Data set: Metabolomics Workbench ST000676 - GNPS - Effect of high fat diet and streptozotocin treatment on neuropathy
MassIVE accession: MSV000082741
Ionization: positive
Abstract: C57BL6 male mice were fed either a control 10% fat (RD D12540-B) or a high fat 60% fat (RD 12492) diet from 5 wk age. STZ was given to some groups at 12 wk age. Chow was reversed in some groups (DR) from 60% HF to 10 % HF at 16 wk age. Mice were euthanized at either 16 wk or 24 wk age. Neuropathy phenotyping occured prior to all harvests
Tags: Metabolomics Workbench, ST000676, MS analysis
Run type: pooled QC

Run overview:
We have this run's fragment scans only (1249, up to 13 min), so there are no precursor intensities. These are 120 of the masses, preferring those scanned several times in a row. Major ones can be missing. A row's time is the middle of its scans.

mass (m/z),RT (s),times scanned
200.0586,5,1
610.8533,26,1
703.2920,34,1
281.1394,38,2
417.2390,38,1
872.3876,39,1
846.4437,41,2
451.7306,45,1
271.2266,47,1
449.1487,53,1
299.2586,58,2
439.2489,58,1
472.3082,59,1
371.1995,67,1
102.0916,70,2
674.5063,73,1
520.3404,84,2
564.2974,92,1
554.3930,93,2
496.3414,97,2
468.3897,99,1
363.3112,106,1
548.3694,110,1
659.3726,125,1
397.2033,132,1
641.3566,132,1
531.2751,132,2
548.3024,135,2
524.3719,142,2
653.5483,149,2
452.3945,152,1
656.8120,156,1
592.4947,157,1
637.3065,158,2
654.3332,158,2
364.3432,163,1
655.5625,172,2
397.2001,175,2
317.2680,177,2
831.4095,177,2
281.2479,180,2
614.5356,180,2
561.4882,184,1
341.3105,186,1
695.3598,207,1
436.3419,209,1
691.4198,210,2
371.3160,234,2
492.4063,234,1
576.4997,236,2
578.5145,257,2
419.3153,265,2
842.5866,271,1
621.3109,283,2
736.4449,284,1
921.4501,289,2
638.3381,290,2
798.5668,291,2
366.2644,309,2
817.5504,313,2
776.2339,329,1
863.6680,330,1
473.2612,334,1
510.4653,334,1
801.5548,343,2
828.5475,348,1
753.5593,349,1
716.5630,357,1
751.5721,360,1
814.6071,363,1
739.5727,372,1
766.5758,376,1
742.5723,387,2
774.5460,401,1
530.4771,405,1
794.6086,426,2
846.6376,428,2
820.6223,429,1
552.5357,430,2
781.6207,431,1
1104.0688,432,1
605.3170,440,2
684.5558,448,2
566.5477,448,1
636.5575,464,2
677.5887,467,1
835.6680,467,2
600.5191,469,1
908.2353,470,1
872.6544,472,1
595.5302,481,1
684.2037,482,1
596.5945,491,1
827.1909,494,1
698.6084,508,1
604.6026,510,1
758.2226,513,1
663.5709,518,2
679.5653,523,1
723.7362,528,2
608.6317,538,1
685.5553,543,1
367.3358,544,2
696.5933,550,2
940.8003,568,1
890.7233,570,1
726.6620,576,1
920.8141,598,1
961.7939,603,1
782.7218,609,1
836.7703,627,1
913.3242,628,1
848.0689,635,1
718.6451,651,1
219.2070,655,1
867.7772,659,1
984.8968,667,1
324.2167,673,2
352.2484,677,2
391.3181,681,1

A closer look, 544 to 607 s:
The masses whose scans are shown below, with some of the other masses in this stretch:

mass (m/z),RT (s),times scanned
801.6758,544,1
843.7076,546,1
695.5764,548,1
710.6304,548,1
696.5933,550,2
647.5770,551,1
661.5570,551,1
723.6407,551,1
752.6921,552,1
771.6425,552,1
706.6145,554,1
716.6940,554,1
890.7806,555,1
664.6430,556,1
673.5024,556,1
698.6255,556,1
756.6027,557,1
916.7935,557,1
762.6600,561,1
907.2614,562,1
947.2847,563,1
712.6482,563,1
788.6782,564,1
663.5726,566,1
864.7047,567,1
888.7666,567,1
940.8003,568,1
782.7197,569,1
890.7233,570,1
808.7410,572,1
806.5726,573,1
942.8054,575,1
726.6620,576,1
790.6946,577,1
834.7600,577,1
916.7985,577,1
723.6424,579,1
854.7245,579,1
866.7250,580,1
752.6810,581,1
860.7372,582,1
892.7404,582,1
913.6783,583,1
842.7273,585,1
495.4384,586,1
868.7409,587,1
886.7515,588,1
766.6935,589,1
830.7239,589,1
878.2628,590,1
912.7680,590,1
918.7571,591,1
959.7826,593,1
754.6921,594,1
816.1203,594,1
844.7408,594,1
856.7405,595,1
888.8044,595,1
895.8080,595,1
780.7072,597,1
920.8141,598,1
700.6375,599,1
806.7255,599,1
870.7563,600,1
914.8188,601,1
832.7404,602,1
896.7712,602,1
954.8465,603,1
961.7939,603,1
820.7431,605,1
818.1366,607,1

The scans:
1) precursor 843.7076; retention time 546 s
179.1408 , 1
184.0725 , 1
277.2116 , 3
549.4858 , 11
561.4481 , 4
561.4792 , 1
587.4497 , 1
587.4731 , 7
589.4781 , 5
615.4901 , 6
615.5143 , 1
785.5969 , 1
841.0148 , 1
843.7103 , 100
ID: Ion formula probably C51H96NaO7+.

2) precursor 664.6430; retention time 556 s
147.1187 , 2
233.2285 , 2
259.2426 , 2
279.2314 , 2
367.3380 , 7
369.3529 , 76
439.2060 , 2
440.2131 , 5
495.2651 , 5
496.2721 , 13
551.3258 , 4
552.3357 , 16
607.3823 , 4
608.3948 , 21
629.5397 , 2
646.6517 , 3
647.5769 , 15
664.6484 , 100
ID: Candidate ion formulas, none certain: C46H82NO+ 0.10.

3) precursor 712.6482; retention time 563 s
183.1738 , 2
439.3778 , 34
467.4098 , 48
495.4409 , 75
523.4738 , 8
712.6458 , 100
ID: [M+NH4]+ of TG 40:0, C43H82O6 (rule-based lipid annotation). Only the total of carbons and double bonds is known.

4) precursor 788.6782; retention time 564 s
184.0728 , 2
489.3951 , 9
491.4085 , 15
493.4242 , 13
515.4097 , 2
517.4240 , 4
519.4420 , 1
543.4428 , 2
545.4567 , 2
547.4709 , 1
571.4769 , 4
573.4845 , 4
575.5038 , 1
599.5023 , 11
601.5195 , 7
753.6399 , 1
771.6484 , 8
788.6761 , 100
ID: Assigned product ions: 599.5023 C39H67O4+, 493.4242 C31H57O4+, 491.4085 C31H55O4+, 489.3951 C31H53O4+. Lipid: TG 46:4 (C49H86O6, [M+NH4]+).

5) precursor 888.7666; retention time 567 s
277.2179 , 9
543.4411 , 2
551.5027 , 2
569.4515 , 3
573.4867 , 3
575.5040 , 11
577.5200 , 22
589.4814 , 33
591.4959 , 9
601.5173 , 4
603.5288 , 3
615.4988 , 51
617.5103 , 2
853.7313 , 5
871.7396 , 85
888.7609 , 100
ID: Assigned product ions: 871.7396 C55H99O7+, 615.4988 C39H67O5+. C55H102NO7+; most likely C55H98O7 as [M+NH4]+. No structure assigned. Class: Glycerolipids.

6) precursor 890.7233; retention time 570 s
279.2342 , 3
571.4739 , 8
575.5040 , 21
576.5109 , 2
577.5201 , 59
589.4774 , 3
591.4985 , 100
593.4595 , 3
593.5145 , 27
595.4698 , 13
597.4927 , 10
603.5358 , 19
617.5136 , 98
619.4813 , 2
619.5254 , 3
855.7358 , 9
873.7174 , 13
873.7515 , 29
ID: Ion formula probably C57H96NO6+.

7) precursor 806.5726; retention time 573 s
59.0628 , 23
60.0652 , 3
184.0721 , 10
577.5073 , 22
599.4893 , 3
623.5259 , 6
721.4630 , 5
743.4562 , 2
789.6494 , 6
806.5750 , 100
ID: Ion formula probably C46H81NO8P+.

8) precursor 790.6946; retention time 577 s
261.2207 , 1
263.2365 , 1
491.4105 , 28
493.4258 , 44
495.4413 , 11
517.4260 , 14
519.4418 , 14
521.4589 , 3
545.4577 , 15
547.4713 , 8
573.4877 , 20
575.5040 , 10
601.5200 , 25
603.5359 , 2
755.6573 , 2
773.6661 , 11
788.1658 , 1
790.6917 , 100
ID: Peaks explained: 601.5200 C39H69O4+, 493.4258 C31H57O4+, 491.4105 C31H55O4+. Lipid: TG 46:3 (C49H88O6, [M+NH4]+).

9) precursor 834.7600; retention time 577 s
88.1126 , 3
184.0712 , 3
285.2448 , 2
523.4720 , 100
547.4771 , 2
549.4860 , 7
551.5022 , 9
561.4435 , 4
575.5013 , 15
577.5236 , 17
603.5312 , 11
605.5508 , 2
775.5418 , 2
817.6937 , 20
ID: [M+NH4]+ of TG 49:2, C52H96O6 (rule-based lipid annotation).

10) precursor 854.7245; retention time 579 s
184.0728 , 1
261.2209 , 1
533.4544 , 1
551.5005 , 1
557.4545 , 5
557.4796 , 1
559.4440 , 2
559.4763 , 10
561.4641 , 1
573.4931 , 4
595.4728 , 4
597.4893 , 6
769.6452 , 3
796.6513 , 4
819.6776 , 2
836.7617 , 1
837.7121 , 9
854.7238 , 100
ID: Level 3: TG 51:6 | C54H92O6 | [M+NH4]+.

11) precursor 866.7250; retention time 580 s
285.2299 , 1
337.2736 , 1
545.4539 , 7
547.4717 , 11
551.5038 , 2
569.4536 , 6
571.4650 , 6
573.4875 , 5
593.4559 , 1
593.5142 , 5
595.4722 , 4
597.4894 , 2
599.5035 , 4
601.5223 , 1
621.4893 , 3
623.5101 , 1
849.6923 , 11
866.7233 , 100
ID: triacylglycerol; TG 52:7; C55H92O6; [M+NH4]+.

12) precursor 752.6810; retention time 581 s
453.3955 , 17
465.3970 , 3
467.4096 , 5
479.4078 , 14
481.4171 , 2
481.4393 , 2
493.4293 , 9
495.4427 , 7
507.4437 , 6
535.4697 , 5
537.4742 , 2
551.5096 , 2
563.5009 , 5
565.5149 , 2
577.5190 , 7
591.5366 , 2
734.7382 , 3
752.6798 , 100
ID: Level 3: TG 43:1 | C46H86O6 | [M+NH4]+.

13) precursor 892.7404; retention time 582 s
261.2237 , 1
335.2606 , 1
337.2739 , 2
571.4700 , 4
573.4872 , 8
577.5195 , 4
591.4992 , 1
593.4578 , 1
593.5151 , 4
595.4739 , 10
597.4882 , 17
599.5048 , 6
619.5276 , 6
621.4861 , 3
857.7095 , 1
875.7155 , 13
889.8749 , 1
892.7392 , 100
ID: Lipid: TG 54:8 (C57H94O6, [M+NH4]+).

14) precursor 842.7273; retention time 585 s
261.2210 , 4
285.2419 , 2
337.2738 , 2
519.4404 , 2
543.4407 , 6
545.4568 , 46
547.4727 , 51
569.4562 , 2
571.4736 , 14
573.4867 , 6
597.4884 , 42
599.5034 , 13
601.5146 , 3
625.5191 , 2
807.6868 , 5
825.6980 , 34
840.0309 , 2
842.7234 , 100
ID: Assigned ions: 547.4727 C35H63O4+, 545.4568 C35H61O4+. [M+NH4]+ of TG 50:5, C53H92O6 (rule-based lipid annotation).

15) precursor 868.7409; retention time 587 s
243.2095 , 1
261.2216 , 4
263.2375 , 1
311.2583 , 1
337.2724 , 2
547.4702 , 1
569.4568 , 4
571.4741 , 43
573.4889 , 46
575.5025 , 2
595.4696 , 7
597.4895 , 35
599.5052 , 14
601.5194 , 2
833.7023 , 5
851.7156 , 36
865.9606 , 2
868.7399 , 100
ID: Peaks explained: 851.7156 C55H95O6+, 597.4895 C39H65O4+, 573.4889 C37H65O4+, 571.4741 C37H63O4+. Level 3: TG 52:6 | C55H94O6 | [M+NH4]+.

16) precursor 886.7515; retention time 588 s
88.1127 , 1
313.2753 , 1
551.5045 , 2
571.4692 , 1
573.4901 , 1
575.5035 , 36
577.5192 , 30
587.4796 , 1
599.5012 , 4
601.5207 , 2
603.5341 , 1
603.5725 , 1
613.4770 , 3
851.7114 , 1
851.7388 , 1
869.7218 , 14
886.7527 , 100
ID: Ion formula probably C55H100NO7+.

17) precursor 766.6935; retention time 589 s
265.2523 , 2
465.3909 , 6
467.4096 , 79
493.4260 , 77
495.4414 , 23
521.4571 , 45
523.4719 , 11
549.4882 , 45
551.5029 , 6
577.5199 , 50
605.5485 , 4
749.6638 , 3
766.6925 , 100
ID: Fragment formulas: 577.5199 C37H69O4+, 493.4260 C31H57O4+, 467.4096 C29H55O4+. triacylglycerol; TG 44:1; C47H88O6; [M+NH4]+.

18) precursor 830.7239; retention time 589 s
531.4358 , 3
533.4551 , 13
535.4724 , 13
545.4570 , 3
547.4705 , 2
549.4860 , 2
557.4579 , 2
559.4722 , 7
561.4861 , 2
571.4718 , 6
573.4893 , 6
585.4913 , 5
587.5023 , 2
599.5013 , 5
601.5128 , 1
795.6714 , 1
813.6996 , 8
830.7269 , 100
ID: triacylglycerol; TG 49:4; C52H92O6; [M+NH4]+.

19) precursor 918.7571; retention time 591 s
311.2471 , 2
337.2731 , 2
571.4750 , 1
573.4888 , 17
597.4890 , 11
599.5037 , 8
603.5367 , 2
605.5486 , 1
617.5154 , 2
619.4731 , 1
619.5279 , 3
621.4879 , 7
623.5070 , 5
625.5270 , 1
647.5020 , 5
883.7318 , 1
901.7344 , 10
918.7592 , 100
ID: triacylglycerol; TG 56:9; C59H96O6; [M+NH4]+.

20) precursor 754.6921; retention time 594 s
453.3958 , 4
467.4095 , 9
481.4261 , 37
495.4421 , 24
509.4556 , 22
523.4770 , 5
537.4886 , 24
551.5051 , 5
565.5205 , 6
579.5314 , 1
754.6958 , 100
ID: Level 3: TG 43:0 | C46H88O6 | [M+NH4]+. Only the total of carbons and double bonds is known.

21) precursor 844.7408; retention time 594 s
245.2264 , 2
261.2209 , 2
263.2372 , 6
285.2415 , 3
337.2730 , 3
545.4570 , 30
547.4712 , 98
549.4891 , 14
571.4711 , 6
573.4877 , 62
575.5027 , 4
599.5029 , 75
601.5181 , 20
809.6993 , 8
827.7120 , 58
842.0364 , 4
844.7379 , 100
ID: Level 3: TG 50:4 | C53H94O6 | [M+NH4]+.

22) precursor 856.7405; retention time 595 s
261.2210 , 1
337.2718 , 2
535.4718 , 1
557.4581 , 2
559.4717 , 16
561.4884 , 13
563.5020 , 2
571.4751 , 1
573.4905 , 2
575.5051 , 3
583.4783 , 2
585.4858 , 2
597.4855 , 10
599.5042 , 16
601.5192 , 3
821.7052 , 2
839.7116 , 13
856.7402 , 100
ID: Level 3: TG 51:5 | C54H94O6 | [M+NH4]+.

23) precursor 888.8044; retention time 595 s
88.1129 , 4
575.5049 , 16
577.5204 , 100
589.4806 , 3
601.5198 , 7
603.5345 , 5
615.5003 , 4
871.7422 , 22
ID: C56H106NO6+; most likely C56H102O6 as [M+NH4]+. No structure assigned.

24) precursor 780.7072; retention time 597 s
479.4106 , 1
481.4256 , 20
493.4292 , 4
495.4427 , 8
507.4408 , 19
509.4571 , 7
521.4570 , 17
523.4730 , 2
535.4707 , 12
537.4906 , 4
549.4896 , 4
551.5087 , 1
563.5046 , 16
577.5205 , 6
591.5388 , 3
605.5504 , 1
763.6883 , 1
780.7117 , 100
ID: [M+NH4]+ of TG 45:1, C48H90O6 (rule-based lipid annotation).

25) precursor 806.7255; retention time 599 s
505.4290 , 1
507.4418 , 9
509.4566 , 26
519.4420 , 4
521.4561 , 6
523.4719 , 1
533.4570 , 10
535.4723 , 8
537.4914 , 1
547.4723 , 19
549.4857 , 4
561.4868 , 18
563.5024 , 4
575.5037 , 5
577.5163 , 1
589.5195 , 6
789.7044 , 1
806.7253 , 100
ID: Level 3: TG 47:2 | C50H92O6 | [M+NH4]+.

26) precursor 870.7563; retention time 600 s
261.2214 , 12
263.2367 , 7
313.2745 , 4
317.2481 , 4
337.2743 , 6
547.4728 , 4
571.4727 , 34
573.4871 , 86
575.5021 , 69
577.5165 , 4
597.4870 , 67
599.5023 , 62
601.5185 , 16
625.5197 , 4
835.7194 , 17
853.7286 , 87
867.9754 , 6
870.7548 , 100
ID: Assigned product ions: 853.7286 C55H97O6+, 597.4870 C39H65O4+, 575.5021 C37H67O4+, 573.4871 C37H65O4+. Level 3: TG 52:5 | C55H96O6 | [M+NH4]+.

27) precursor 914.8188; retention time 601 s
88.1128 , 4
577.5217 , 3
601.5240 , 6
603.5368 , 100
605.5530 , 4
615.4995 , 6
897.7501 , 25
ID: Assigned ions: 615.4995 C39H67O5+, 605.5530 C39H73O4+, 603.5368 C39H71O4+. C58H108NO6+; most likely C58H104O6 as [M+NH4]+. No structure assigned. Class: Glycerolipids.

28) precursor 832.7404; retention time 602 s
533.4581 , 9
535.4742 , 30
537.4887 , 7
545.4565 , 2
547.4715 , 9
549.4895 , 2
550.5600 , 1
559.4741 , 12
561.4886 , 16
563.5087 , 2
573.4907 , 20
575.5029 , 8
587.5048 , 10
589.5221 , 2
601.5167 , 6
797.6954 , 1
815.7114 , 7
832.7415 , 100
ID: Lipid: TG 49:3 (C52H94O6, [M+NH4]+). Only the total of carbons and double bonds is known.

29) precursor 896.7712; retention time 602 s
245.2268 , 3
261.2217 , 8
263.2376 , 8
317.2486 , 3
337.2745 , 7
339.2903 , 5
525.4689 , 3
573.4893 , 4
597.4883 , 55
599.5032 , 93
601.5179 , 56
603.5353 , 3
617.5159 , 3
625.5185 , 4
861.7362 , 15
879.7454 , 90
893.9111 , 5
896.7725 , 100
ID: Level 3: TG 54:6 | C57H98O6 | [M+NH4]+.

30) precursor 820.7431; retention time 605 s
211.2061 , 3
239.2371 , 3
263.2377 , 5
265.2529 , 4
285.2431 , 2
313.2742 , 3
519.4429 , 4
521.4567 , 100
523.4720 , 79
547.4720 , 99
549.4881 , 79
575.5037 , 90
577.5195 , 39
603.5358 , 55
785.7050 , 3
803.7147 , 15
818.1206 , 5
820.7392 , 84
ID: [M+NH4]+ of TG 48:2, C51H94O6 (rule-based lipid annotation).

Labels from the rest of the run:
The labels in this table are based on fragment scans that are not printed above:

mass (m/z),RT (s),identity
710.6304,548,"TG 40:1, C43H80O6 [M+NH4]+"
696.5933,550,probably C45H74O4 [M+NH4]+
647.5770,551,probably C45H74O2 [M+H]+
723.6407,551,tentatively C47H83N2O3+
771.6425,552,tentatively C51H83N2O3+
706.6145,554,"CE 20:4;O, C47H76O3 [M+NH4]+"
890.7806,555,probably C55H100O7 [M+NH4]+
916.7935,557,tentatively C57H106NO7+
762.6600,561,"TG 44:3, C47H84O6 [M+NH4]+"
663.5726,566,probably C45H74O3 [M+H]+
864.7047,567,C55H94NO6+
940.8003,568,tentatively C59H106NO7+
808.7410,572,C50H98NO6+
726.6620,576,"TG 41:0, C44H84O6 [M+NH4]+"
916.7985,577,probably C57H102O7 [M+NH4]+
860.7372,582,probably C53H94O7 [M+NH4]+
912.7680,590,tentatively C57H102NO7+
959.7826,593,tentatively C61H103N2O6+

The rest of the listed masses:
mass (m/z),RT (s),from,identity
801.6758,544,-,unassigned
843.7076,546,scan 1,tentatively C51H96NaO7+
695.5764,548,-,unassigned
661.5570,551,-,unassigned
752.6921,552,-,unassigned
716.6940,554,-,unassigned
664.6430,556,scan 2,unassigned
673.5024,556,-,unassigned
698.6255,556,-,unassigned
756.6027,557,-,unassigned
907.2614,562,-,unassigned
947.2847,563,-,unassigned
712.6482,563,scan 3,"TG 40:0, C43H82O6 [M+NH4]+"
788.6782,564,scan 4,"TG 46:4, C49H86O6 [M+NH4]+"
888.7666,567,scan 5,probably C55H98O7 [M+NH4]+
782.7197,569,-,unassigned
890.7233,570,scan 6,tentatively C57H96NO6+
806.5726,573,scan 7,tentatively C46H81NO8P+
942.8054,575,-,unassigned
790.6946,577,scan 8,"TG 46:3, C49H88O6 [M+NH4]+"
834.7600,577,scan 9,"TG 49:2, C52H96O6 [M+NH4]+"
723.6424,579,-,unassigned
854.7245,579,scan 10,"TG 51:6, C54H92O6 [M+NH4]+"
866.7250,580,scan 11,"TG 52:7, C55H92O6 [M+NH4]+"
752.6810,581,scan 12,"TG 43:1, C46H86O6 [M+NH4]+"
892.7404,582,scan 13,"TG 54:8, C57H94O6 [M+NH4]+"
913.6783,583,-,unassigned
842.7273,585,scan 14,"TG 50:5, C53H92O6 [M+NH4]+"
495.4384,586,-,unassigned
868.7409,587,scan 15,"TG 52:6, C55H94O6 [M+NH4]+"
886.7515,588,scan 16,tentatively C55H100NO7+
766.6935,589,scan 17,"TG 44:1, C47H88O6 [M+NH4]+"
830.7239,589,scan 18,"TG 49:4, C52H92O6 [M+NH4]+"
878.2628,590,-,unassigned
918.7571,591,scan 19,"TG 56:9, C59H96O6 [M+NH4]+"
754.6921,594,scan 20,"TG 43:0, C46H88O6 [M+NH4]+"
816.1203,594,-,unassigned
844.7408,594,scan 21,"TG 50:4, C53H94O6 [M+NH4]+"
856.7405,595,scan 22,"TG 51:5, C54H94O6 [M+NH4]+"
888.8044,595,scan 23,probably C56H102O6 [M+NH4]+
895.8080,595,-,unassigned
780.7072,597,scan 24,"TG 45:1, C48H90O6 [M+NH4]+"
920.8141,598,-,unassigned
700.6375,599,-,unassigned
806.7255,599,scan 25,"TG 47:2, C50H92O6 [M+NH4]+"
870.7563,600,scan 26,"TG 52:5, C55H96O6 [M+NH4]+"
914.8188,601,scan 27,probably C58H104O6 [M+NH4]+
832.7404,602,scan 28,"TG 49:3, C52H94O6 [M+NH4]+"
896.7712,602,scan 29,"TG 54:6, C57H98O6 [M+NH4]+"
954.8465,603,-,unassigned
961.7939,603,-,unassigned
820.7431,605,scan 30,"TG 48:2, C51H94O6 [M+NH4]+"
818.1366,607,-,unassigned